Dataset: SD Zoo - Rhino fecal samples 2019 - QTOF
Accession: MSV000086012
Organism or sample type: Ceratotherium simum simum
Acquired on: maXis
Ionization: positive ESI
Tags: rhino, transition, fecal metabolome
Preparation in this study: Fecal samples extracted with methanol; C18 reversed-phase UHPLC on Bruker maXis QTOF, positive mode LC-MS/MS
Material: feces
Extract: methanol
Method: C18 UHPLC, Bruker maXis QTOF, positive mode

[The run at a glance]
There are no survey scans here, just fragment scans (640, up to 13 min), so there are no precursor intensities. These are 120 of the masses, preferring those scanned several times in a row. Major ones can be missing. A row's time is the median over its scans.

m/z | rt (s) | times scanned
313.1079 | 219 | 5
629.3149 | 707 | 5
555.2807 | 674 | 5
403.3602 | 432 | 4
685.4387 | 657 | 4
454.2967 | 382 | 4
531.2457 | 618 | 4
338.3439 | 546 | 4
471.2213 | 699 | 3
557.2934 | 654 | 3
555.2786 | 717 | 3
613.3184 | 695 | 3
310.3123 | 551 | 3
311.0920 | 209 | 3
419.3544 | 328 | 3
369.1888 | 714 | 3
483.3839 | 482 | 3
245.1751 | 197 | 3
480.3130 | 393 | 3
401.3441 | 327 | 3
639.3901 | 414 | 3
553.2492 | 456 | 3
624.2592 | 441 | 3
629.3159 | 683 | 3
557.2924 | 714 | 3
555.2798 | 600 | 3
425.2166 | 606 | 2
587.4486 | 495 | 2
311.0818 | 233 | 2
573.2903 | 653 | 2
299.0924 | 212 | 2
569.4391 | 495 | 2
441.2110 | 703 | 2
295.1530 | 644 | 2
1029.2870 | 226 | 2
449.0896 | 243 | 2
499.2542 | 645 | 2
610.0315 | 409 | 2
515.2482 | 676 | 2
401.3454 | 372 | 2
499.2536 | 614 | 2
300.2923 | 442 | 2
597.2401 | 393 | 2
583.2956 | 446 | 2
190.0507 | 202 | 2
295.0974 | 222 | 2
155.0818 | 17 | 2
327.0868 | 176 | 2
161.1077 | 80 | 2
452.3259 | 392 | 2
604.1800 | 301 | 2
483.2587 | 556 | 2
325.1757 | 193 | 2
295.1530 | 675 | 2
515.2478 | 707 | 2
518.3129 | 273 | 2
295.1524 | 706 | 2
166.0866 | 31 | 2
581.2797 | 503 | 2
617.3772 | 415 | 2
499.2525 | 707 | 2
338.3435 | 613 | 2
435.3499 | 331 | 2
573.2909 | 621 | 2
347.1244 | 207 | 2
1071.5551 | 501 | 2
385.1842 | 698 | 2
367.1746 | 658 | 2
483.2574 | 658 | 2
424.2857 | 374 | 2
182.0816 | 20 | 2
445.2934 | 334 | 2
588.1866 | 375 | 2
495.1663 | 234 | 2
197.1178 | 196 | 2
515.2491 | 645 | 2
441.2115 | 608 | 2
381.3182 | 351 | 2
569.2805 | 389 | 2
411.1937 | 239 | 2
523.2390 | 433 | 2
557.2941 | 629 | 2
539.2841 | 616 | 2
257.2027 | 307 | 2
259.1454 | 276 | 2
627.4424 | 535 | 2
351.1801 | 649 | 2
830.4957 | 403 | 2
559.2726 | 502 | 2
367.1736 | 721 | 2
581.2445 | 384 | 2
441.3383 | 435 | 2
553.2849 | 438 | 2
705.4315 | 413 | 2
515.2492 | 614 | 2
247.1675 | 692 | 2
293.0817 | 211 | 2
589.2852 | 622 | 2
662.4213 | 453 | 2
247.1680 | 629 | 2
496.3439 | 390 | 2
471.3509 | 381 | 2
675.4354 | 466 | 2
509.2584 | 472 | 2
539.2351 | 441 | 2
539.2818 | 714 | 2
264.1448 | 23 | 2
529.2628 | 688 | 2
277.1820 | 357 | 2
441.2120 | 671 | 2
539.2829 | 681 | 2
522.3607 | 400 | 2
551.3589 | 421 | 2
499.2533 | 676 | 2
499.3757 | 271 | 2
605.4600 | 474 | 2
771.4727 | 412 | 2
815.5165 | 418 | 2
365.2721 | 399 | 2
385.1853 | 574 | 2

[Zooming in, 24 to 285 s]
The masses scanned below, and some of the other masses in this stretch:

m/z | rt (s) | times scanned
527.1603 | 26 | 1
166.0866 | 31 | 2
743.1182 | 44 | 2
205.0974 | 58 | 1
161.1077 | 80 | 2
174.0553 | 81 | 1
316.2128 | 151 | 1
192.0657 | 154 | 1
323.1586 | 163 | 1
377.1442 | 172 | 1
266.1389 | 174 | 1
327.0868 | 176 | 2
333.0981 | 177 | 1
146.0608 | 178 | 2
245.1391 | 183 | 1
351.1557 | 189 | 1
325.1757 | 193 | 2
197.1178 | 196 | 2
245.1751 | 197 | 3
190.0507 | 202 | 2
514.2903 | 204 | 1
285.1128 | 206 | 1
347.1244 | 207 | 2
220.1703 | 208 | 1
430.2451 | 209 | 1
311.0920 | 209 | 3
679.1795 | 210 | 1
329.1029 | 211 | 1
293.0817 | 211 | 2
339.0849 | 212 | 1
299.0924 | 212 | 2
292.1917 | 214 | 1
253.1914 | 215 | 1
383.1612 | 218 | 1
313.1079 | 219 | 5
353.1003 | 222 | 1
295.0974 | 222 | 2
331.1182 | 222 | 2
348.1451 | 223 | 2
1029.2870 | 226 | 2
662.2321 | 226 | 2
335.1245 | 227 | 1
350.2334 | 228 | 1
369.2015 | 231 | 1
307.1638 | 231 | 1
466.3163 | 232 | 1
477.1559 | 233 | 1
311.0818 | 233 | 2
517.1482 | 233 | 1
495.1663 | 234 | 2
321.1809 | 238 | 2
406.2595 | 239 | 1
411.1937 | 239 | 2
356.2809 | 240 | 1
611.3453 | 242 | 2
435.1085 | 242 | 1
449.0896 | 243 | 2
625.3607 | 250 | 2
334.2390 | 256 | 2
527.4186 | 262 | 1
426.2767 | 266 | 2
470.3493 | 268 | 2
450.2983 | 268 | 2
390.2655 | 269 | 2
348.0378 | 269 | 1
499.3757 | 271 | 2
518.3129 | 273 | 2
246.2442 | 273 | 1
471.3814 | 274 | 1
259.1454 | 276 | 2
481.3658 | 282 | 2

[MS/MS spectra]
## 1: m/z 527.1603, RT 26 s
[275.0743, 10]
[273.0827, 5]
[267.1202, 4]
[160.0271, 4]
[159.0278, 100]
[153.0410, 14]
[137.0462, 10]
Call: The ion is C20H24N8NaO8+. Estimated probability 0.94.

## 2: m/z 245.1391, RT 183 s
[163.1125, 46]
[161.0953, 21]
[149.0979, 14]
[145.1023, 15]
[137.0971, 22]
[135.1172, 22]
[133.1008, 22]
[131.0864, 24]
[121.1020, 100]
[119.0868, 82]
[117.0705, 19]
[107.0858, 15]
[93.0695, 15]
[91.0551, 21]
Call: Tentative composition C12H21O5+. Estimated probability 0.65.
Assigned peaks: 91.0551 = C7H7+ | 93.0695 = C7H9+ | 107.0858 = C8H11+ | 117.0705 = C9H9+ | 119.0868 = C9H11+ | 121.1020 = C9H13+ | 131.0864 = C10H11+ | 133.1008 = C10H13+ | 135.1172 = C10H15+ | 137.0971 = C9H13O+ | 145.1023 = C11H13+ | 149.0979 = C10H13O+ | 163.1125 = C11H15O+

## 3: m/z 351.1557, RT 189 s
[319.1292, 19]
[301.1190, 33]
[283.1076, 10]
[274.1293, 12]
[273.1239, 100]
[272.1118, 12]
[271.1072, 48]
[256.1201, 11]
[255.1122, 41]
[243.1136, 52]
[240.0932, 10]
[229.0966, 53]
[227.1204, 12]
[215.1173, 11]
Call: Ion C17H23N2O6+, likely [M+H]+ of C17H22N2O6; structure open. Estimated probability 0.93.
Assigned peaks: 227.1204 = C14H15N2O+ | 243.1136 = C14H15N2O2+ | 256.1201 = C12H18NO5+ (loss of C5H5NO) | 273.1239 = C15H17N2O3+ (loss of C2H6O3) | 283.1076 = C16H15N2O3+ | 301.1190 = C16H17N2O4+ | 319.1292 = C16H19N2O5+ (loss of CH4O)

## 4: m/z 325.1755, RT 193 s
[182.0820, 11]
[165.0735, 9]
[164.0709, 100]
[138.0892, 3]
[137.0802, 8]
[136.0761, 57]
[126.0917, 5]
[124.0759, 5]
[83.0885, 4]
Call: Tentative composition C16H25N2O5+. This scan alone may not settle the call. Estimated probability 0.86.
Assigned peaks: 124.0759 = C7H10NO+ | 126.0917 = C7H12NO+ | 136.0761 = C8H10NO+ | 164.0709 = C9H10NO2+ | 182.0820 = C9H12NO3+

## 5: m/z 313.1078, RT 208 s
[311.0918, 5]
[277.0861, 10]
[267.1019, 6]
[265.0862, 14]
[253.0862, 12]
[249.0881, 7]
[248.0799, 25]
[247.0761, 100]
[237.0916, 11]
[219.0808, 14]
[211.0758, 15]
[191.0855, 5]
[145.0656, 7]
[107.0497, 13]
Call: Ion C18H17O5+, likely [M+H]+ of C18H16O5; structure open. Estimated probability 0.78.
Assigned peaks: 107.0497 = C7H7O+ | 145.0656 = C10H9O+ | 191.0855 = C15H11+ | 211.0758 = C14H11O2+ | 219.0808 = C16H11O+ (loss of C2H6O4) | 237.0916 = C16H13O2+ (loss of C2H4O3) | 247.0761 = C17H11O2+ | 253.0862 = C16H13O3+ (loss of C2H4O2) | 265.0862 = C17H13O3+ (loss of CH4O2) | 267.1019 = C17H15O3+ (loss of CH2O2) | 277.0861 = C18H13O3+ (loss of 2 H2O)

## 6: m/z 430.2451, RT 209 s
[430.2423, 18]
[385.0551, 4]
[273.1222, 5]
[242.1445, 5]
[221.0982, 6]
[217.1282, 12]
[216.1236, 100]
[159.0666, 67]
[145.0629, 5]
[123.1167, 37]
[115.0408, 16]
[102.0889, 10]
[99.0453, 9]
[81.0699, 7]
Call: Likely COC(=O)CCC(=O)OCCN1C(C)(C)CC(OC(=O)CCC(=O)OC)CC1(C)C (C21H35NO8, [M+H]+). Estimated probability 0.77. Likely class: Carboxylic acids and derivatives.
Assigned peaks: 81.0699 = C6H9+ | 99.0453 = C5H7O2+ | 115.0408 = C5H7O3+ (piece *C(=O)CCC(=O)OC) | 123.1167 = C9H15+ | 159.0666 = C7H11O4+ (piece *CCOC(=O)CCC(=O)OC) | 216.1236 = C10H18NO4+ | 221.0982 = C16H13O+ | 430.2423 = precursor
Structure candidates for C21H35NO8 [M+H]+, most likely first: COC(=O)CCC(=O)OCCN1C(C)(C)CC(OC(=O)CCC(=O)OC)CC1(C)C 0.77 | other 0.23

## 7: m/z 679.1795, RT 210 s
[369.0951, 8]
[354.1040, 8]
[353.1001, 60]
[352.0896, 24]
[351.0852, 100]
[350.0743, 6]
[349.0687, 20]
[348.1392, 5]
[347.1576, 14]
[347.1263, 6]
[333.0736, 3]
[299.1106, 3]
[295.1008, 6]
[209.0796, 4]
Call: Tentative composition C36H32NaO12+. Estimated probability 0.58.

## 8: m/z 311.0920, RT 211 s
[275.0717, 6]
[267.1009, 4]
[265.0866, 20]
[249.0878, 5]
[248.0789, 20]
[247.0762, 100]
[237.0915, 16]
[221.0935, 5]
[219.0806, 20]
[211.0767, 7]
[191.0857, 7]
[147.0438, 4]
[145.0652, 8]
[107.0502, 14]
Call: Ion C18H15O5+, likely [M+H]+ of C18H14O5; structure open. Estimated probability 0.88.
Assigned peaks: 107.0502 = C7H7O+ | 145.0652 = C10H9O+ | 147.0438 = C9H7O2+ | 191.0857 = C15H11+ | 211.0767 = C14H11O2+ | 219.0806 = C16H11O+ (loss of C2H4O4) | 237.0915 = C16H13O2+ (loss of C2H2O3) | 247.0762 = C17H11O2+ (loss of CH2O2 + H2O) | 265.0866 = C17H13O3+ (loss of CH2O2) | 267.1009 = C17H15O3+ (loss of CO2) | 275.0717 = C18H11O3+ (loss of 2 H2O)

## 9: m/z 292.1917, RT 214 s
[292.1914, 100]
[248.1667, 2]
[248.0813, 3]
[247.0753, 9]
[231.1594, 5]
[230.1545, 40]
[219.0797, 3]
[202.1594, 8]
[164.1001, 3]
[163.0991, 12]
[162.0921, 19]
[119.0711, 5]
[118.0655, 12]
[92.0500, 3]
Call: Ion C17H26NO3+, likely [M+H]+ of C17H25NO3; structure open. Estimated probability 0.72.
Assigned peaks: 92.0500 = C6H6N+ | 118.0655 = C8H8N+ | 162.0921 = C10H12NO+ | 202.1594 = C14H20N+ (loss of C3H6O3) | 230.1545 = C15H20NO+ (loss of C2H6O2) | 248.1667 = C15H22NO2+ (loss of C2H4O) | 292.1914 = precursor

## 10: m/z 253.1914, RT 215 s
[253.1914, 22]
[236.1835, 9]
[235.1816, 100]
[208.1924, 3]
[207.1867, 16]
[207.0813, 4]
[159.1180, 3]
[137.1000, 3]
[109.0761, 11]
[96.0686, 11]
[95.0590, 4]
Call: Tentatively 10-(1-methylimidazol-2-yl)decanoic acid, Cn1ccnc1CCCCCCCCCC(=O)O (C14H24N2O2, [M+H]+). Estimated probability 0.50.
Assigned peaks: 109.0761 = C6H9N2+ | 207.1867 = C13H23N2+ (loss of CH2O2) | 235.1816 = C14H23N2O+ (loss of H2O) | 253.1914 = precursor
Structure candidates for C14H24N2O2 [M+H]+, most likely first: 10-(1-methylimidazol-2-yl)decanoic acid, Cn1ccnc1CCCCCCCCCC(=O)O 0.50 | other 0.50

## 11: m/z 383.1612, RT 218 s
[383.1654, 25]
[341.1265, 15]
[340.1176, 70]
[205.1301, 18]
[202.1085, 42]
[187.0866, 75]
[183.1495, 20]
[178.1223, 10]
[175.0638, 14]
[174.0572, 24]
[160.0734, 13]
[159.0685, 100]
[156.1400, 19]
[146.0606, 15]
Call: Ranked ion formulas (unconfirmed): C21H23N2O5+, score 0.57. If right, neutral C21H22N2O5, [M+H]+. Under C21H23N2O5+: fragment formulas: 340.1176 C19H18NO5+, 202.1085 C9H16NO4+, 187.0866 C11H11N2O+, 178.1223 C11H16NO+, 174.0572 C10H8NO2+, 146.0606 C9H8NO+.

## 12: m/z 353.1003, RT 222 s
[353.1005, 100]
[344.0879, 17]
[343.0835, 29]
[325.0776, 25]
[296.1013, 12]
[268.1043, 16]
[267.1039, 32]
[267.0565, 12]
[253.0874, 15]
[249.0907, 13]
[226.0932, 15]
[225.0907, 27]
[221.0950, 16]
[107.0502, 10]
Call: Ion C18H18NaO6+, likely [M+Na]+ of C18H18O6; structure open. This scan alone may not settle the call. Estimated probability 0.72.
Assigned peaks: 107.0502 = C7H7O+ | 221.0950 = C14H14NaO+ | 353.1005 = precursor

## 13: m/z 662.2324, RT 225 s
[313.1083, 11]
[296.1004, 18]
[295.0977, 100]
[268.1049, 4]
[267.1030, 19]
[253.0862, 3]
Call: Ranked ion formulas (unconfirmed): C28H40NO17+, score 0.49.

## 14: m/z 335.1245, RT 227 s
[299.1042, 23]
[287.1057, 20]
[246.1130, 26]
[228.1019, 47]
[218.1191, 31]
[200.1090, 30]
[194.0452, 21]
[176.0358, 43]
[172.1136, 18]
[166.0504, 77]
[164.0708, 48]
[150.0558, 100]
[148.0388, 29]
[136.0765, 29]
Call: The ion is C16H19N2O6+. Estimated probability 0.92.
Assigned peaks: 136.0765 = C8H10NO+ | 148.0388 = C8H6NO2+ | 150.0558 = C8H8NO2+ | 164.0708 = C9H10NO2+ | 166.0504 = C8H8NO3+ | 172.1136 = C12H14N+ | 176.0358 = C9H6NO3+ | 194.0452 = C9H8NO4+ | 200.1090 = C13H14NO+ | 218.1191 = C13H16NO2+ | 228.1019 = C14H14NO2+ | 246.1130 = C14H16NO3+ (loss of C2H3NO3) | 287.1057 = C15H15N2O4+ (loss of CH4O2) | 299.1042 = C16H15N2O4+ (loss of 2 H2O)

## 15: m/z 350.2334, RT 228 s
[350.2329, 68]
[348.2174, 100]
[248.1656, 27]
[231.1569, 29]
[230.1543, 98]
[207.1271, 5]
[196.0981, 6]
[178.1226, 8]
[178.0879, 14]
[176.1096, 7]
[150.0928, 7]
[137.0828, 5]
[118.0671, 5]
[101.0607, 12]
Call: Tentative composition C20H32NO4+. Estimated probability 0.59.
Assigned peaks: 101.0607 = C5H9O2+ | 118.0671 = C8H8N+ | 137.0828 = C5H13O4+ | 150.0928 = C9H12NO+ | 176.1096 = C11H14NO+ | 178.0879 = C10H12NO2+ | 178.1226 = C11H16NO+ | 196.0981 = C10H14NO3+ | 230.1543 = C15H20NO+ | 248.1656 = C15H22NO2+ | 350.2329 = precursor

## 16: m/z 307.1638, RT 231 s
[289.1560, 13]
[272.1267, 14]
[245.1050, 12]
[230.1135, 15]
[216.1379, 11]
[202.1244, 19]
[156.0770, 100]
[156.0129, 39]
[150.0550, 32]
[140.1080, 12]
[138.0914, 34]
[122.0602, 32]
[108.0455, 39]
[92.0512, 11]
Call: Tentative composition C16H23N2O4+. The call may need more than this one scan. Estimated probability 0.54.
Assigned peaks: 92.0512 = C6H6N+ | 108.0455 = C6H6NO+ | 122.0602 = C7H8NO+ | 138.0914 = C8H12NO+ | 140.1080 = C8H14NO+ | 150.0550 = C8H8NO2+ | 202.1244 = C13H16NO+ | 216.1379 = C14H18NO+ (loss of C2H5NO3) | 289.1560 = C16H21N2O3+ (loss of H2O)

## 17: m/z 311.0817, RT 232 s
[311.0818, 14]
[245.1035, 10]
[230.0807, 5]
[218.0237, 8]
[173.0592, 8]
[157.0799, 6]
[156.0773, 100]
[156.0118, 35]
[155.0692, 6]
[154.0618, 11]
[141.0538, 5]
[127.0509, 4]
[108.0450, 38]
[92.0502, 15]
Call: Likely Sulfadimethoxine, COc1cc(NS(=O)(=O)c2ccc(N)cc2)nc(OC)n1 (C12H14N4O4S, [M+H]+). Estimated probability 0.79. Likely class: Benzene and substituted derivatives.
Assigned peaks: 92.0502 = C6H6N+ (piece *c1ccc(N)cc1) | 108.0450 = C6H6NO+ | 154.0618 = C6H8N3O2+ (piece *Nc1cc(OC)nc(OC)n1) | 156.0118 = C6H6NO2S+ (piece *S(=O)(=O)c1ccc(N)cc1) | 156.0773 = C6H10N3O2+ (piece *Nc1cc(OC)nc(OC)n1) | 218.0237 = C6H8N3O4S+ (piece *S(=O)(=O)Nc1cc(OC)nc(OC)n1) | 245.1035 = C12H13N4O2+ (loss of H2O2S) | 311.0818 = precursor
Structure candidates for C12H14N4O4S [M+H]+, most likely first: Sulfadimethoxine, COc1cc(NS(=O)(=O)c2ccc(N)cc2)nc(OC)n1 0.79 | sulphamoprine, COc1cc(OC)nc(NS(=O)(=O)c2ccc(N)cc2)n1 0.09 | Sulfadoxine, COc1ncnc(NS(=O)(=O)c2ccc(N)cc2)c1OC 0.05 | other 0.07

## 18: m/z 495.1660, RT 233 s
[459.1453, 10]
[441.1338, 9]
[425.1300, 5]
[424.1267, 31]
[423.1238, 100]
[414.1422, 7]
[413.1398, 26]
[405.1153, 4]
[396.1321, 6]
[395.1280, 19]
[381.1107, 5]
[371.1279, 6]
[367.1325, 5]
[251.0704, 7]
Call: Tentative composition C27H27O9+. Estimated probability 0.52.
Assigned peaks: 251.0704 = C16H11O3+ | 367.1325 = C25H19O3+ | 371.1279 = C24H19O4+ | 381.1107 = C25H17O4+ | 395.1280 = C26H19O4+ | 405.1153 = C27H17O4+ | 413.1398 = C26H21O5+ | 423.1238 = C27H19O5+ | 441.1338 = C27H21O6+ (loss of 3 H2O) | 459.1453 = C27H23O7+ (loss of 2 H2O)

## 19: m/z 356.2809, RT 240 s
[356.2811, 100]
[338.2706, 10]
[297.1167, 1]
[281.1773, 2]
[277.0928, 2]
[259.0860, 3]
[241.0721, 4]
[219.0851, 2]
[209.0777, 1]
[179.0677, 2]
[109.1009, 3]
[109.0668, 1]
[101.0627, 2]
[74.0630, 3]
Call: Tentative composition C20H38NO4+.

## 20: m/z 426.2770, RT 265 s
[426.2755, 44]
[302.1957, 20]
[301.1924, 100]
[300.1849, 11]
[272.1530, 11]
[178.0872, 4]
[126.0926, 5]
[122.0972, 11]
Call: Tentative composition C25H36N3O3+. Estimated probability 0.69.
Assigned peaks: 122.0972 = C8H12N+ | 126.0926 = C7H12NO+ | 301.1924 = C18H25N2O2+ | 426.2755 = precursor

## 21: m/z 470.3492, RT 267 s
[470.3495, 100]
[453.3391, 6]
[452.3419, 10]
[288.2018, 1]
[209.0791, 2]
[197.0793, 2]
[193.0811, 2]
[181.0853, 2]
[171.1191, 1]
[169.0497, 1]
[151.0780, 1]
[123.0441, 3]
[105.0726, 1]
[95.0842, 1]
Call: Tentative composition C26H48NO6+. This scan alone may not settle the call. Estimated probability 0.81.
Assigned peaks: 151.0780 = C9H11O2+ | 169.0497 = C8H9O4+ | 171.1191 = C13H15+ | 181.0853 = C10H13O3+ | 452.3419 = C26H46NO5+ (loss of H2O) | 470.3495 = precursor

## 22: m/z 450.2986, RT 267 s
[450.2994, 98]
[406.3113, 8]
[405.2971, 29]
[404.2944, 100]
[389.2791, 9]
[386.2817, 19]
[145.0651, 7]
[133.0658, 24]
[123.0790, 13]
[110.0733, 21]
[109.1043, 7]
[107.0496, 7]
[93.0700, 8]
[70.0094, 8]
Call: Tentative composition C24H40N3O5+. This scan alone may not settle the call. Estimated probability 0.84.
Assigned peaks: 93.0700 = C7H9+ | 107.0496 = C7H7O+ | 123.0790 = C3H11N2O3+ | 133.0658 = C9H9O+ | 145.0651 = C10H9O+ | 386.2817 = C23H36N3O2+ (loss of CH2O2 + H2O) | 389.2791 = C23H37N2O3+ (loss of CH3NO2) | 404.2944 = C23H38N3O3+ (loss of CH2O2) | 406.3113 = C23H40N3O3+ (loss of CO2) | 450.2994 = precursor

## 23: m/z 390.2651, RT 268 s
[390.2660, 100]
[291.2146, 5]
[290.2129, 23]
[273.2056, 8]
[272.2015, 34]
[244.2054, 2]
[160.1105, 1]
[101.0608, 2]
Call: Ion C23H36NO4+, likely [M+H]+ of C23H35NO4; structure open. Estimated probability 0.80.
Assigned peaks: 101.0608 = C5H9O2+ | 272.2015 = C18H26NO+ | 290.2129 = C18H28NO2+ | 390.2660 = precursor

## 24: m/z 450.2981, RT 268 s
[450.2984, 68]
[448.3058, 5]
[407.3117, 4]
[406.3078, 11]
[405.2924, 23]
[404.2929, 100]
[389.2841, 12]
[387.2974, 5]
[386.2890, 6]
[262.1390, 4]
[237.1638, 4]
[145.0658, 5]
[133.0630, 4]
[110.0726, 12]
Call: Tentative composition C24H40N3O5+. This scan alone may not settle the call. Estimated probability 0.84.
Assigned peaks: 110.0726 = C5H8N3+ | 133.0630 = C4H9N2O3+ | 145.0658 = C10H9O+ | 262.1390 = C10H20N3O5+ | 389.2841 = C23H37N2O3+ (loss of CH3NO2) | 404.2929 = C23H38N3O3+ (loss of CH2O2) | 406.3078 = C23H40N3O3+ (loss of CO2) | 450.2984 = precursor

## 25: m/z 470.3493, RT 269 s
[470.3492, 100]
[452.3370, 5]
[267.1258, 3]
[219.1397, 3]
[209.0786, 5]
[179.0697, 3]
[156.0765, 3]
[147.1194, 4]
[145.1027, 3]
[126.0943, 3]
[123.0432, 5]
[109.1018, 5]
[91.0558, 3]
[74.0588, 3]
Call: Tentative composition C26H48NO6+. This scan alone may not settle the call. Estimated probability 0.80.
Assigned peaks: 74.0588 = C3H8NO+ | 91.0558 = C7H7+ | 109.1018 = C8H13+ | 145.1027 = C11H13+ | 147.1194 = C11H15+ | 179.0697 = C10H11O3+ | 219.1397 = C14H19O2+ | 452.3370 = C26H46NO5+ (loss of H2O) | 470.3492 = precursor

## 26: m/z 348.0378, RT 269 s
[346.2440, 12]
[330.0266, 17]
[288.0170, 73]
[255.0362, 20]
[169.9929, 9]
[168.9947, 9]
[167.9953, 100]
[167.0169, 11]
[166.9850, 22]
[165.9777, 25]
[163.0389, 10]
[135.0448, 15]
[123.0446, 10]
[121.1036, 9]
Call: Ion C16H14NO4S2+, likely [M+H]+ of C16H13NO4S2; structure open. Estimated probability 0.88. Likely class: Benzothiazoles.
Assigned peaks: 135.0448 = C8H7O2+ | 163.0389 = C9H7O3+ | 165.9777 = C7H4NS2+ | 166.9850 = C4H7O3S2+ | 167.0169 = C8H7O2S+ | 167.9953 = C7H6NS2+ | 168.9947 = C7H5O3S+ | 169.9929 = C6H4NO3S+ | 288.0170 = C14H10NO2S2+ (loss of C2H4O2) | 330.0266 = C16H12NO3S2+ (loss of H2O)

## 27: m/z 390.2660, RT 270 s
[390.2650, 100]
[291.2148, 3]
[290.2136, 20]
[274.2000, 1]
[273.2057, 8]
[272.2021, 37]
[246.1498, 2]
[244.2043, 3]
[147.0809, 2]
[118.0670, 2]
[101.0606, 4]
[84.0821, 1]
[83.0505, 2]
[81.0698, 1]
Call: Ion C23H36NO4+, likely [M+H]+ of C23H35NO4; structure open. Estimated probability 0.80.
Assigned peaks: 83.0505 = C5H7O+ | 101.0606 = C5H9O2+ | 118.0670 = C8H8N+ | 147.0809 = C10H11O+ | 246.1498 = C15H20NO2+ | 272.2021 = C18H26NO+ | 290.2136 = C18H28NO2+ | 390.2650 = precursor

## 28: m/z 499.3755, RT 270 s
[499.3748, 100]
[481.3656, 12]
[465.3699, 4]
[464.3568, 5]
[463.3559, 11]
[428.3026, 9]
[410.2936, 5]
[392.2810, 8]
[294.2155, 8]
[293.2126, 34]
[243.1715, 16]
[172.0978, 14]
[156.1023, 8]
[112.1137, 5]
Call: The ion is C27H51N2O6+. Estimated probability 0.95. Likely class: Fatty Acyls.
Assigned peaks: 112.1137 = C7H14N+ | 156.1023 = C8H14NO2+ | 172.0978 = C8H14NO3+ | 243.1715 = C12H23N2O3+ | 293.2126 = C18H29O3+ | 410.2936 = C23H40NO5+ (loss of C4H11NO) | 428.3026 = C23H42NO6+ (loss of C4H9N) | 463.3559 = C27H47N2O4+ (loss of 2 H2O) | 481.3656 = C27H49N2O5+ (loss of H2O) | 499.3748 = precursor

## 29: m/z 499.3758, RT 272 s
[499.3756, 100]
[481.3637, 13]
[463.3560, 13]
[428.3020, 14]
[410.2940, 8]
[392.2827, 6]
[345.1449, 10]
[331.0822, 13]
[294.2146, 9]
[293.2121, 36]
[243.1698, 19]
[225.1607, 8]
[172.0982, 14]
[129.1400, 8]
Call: The ion is C27H51N2O6+. Estimated probability 0.93. Likely class: Fatty Acyls. This scan alone may not settle the call.
Assigned peaks: 129.1400 = C7H17N2+ | 172.0982 = C8H14NO3+ | 225.1607 = C12H21N2O2+ | 243.1698 = C12H23N2O3+ | 410.2940 = C23H40NO5+ (loss of C4H11NO) | 428.3020 = C23H42NO6+ (loss of C4H9N) | 463.3560 = C27H47N2O4+ (loss of 2 H2O) | 481.3637 = C27H49N2O5+ (loss of H2O) | 499.3756 = precursor

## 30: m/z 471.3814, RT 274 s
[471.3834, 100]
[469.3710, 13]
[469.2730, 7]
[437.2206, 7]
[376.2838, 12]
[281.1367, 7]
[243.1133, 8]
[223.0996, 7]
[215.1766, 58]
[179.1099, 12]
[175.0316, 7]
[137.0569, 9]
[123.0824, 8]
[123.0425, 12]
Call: Ranked ion formulas (unconfirmed): C26H51N2O5+, score 0.32.

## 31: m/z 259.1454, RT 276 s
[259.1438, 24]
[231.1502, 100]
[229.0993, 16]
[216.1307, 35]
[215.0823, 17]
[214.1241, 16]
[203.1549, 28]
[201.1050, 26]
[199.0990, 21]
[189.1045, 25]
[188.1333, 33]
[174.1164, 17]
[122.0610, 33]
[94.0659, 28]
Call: Tentative composition C15H19N2O2+. Estimated probability 0.69.
Assigned peaks: 94.0659 = C6H8N+ | 122.0610 = C7H8NO+ | 189.1045 = C11H13N2O+ (loss of C4H6O) | 201.1050 = C12H13N2O+ (loss of C3H6O) | 203.1549 = C13H19N2+ (loss of C2O2) | 214.1241 = C14H16NO+ (loss of CH3NO) | 215.0823 = C12H11N2O2+ (loss of C3H8) | 229.0993 = C13H13N2O2+ (loss of C2H6) | 231.1502 = C14H19N2O+ (loss of CO) | 259.1438 = precursor

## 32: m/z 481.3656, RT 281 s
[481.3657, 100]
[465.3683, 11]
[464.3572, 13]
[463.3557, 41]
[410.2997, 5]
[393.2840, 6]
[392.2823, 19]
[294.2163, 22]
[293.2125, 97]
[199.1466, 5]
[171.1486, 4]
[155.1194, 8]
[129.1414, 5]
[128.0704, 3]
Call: Tentative composition C27H49N2O5+. Estimated probability 0.73.
Assigned peaks: 155.1194 = C8H15N2O+ | 171.1486 = C9H19N2O+ | 199.1466 = C10H19N2O2+ | 293.2125 = C18H29O3+ | 392.2823 = C23H38NO4+ (loss of C4H11NO) | 463.3557 = C27H47N2O4+ (loss of H2O) | 481.3657 = precursor

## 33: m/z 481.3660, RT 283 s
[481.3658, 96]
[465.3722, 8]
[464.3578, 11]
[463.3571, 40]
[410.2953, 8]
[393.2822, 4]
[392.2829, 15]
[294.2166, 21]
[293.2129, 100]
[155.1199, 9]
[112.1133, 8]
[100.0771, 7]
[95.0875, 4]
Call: Tentative composition C27H49N2O5+. Estimated probability 0.73.
Assigned peaks: 100.0771 = C5H10NO+ | 112.1133 = C7H14N+ | 155.1199 = C8H15N2O+ | 293.2129 = C18H29O3+ | 392.2829 = C23H38NO4+ (loss of C4H11NO) | 410.2953 = C23H40NO5+ (loss of C4H9N) | 463.3571 = C27H47N2O4+ (loss of H2O) | 481.3658 = precursor

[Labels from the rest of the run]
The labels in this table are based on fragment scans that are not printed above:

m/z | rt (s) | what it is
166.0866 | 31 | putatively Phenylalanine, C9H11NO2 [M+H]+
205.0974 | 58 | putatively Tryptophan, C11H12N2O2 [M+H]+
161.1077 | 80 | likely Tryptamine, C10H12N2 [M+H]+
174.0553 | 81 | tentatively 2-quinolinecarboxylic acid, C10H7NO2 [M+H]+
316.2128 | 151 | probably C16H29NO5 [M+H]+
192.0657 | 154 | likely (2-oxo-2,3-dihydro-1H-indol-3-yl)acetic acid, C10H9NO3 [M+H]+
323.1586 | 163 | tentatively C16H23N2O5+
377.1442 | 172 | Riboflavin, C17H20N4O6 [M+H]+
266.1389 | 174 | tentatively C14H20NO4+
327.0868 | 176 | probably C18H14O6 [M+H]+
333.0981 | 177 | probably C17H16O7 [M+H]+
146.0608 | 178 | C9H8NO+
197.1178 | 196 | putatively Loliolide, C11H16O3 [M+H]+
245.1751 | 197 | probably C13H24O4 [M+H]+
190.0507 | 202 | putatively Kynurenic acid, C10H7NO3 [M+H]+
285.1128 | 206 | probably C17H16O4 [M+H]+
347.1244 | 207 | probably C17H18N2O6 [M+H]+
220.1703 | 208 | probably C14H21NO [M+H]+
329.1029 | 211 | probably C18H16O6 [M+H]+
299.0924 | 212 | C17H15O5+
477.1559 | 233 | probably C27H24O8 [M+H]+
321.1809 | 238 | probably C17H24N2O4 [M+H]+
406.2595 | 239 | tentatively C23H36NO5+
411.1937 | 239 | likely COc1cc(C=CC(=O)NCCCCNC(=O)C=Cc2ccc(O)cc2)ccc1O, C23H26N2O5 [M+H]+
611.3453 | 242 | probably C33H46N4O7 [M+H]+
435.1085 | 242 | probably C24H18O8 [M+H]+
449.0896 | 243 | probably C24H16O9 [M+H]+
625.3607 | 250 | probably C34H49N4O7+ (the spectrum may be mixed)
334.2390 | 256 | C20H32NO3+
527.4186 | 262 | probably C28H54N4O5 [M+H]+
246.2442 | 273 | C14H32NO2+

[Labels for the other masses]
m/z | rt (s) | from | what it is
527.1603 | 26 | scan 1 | C20H24N8NaO8+
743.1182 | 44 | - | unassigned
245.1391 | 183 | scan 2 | tentatively C12H21O5+
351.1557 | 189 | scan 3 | probably C17H22N2O6 [M+H]+
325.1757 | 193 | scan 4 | tentatively C16H25N2O5+
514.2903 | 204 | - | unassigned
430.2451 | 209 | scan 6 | likely COC(=O)CCC(=O)OCCN1C(C)(C)CC(OC(=O)CCC(=O)OC)CC1(C)C, C21H35NO8 [M+H]+, usually a lab contaminant
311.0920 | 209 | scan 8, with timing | probably [M+H-H2O]+ of the molecule that gives 329.1029 (C18H16O6)
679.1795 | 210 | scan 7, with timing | probably [2M+Na]+ of the molecule that gives 329.1029 (C18H16O6)
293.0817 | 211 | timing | probably [M+H-2H2O]+ of the molecule that gives 329.1029 (C18H16O6)
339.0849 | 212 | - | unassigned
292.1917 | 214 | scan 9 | probably C17H25NO3 [M+H]+
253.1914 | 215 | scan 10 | tentatively 10-(1-methylimidazol-2-yl)decanoic acid, C14H24N2O2 [M+H]+
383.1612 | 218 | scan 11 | unassigned
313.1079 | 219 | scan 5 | probably C18H16O5 [M+H]+
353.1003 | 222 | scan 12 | probably C18H18O6 [M+Na]+
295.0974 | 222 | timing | probably [M+H-2H2O]+ of the molecule that gives 353.1003 (C18H18O6)
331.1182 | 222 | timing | probably [M+H]+ of the molecule that gives 353.1003 (C18H18O6)
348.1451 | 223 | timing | probably [M+NH4]+ of the molecule that gives 353.1003 (C18H18O6)
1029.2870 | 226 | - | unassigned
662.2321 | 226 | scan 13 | unassigned
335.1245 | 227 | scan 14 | C16H19N2O6+
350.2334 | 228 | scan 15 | tentatively C20H32NO4+
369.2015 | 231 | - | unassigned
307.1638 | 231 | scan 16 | tentatively C16H23N2O4+
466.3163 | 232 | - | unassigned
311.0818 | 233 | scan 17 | likely Sulfadimethoxine, C12H14N4O4S [M+H]+, often an added standard
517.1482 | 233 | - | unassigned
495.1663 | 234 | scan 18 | tentatively C27H27O9+
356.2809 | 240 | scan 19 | tentatively C20H38NO4+
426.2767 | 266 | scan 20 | tentatively C25H36N3O3+
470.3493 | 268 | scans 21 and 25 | tentatively C26H48NO6+
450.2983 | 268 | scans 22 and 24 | tentatively C24H40N3O5+
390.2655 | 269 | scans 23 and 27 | probably C23H35NO4 [M+H]+
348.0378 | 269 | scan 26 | probably C16H13NO4S2 [M+H]+
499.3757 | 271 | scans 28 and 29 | C27H51N2O6+
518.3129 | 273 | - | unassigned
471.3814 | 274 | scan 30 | unassigned
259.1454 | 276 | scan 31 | tentatively C15H19N2O2+
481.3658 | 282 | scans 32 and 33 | tentatively C27H49N2O5+

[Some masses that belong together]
- At 211 s, 4 masses probably come from one molecule, C18H16O6: 329.1029 [M+H]+, 311.0920 [M+H-H2O]+, 293.0817 [M+H-2H2O]+ and 679.1795 [2M+Na]+.
- At 222 s, 4 masses probably come from one molecule, C18H18O6: 353.1003 [M+Na]+, 331.1182 [M+H]+, 348.1451 [M+NH4]+ and 295.0974 [M+H-2H2O]+.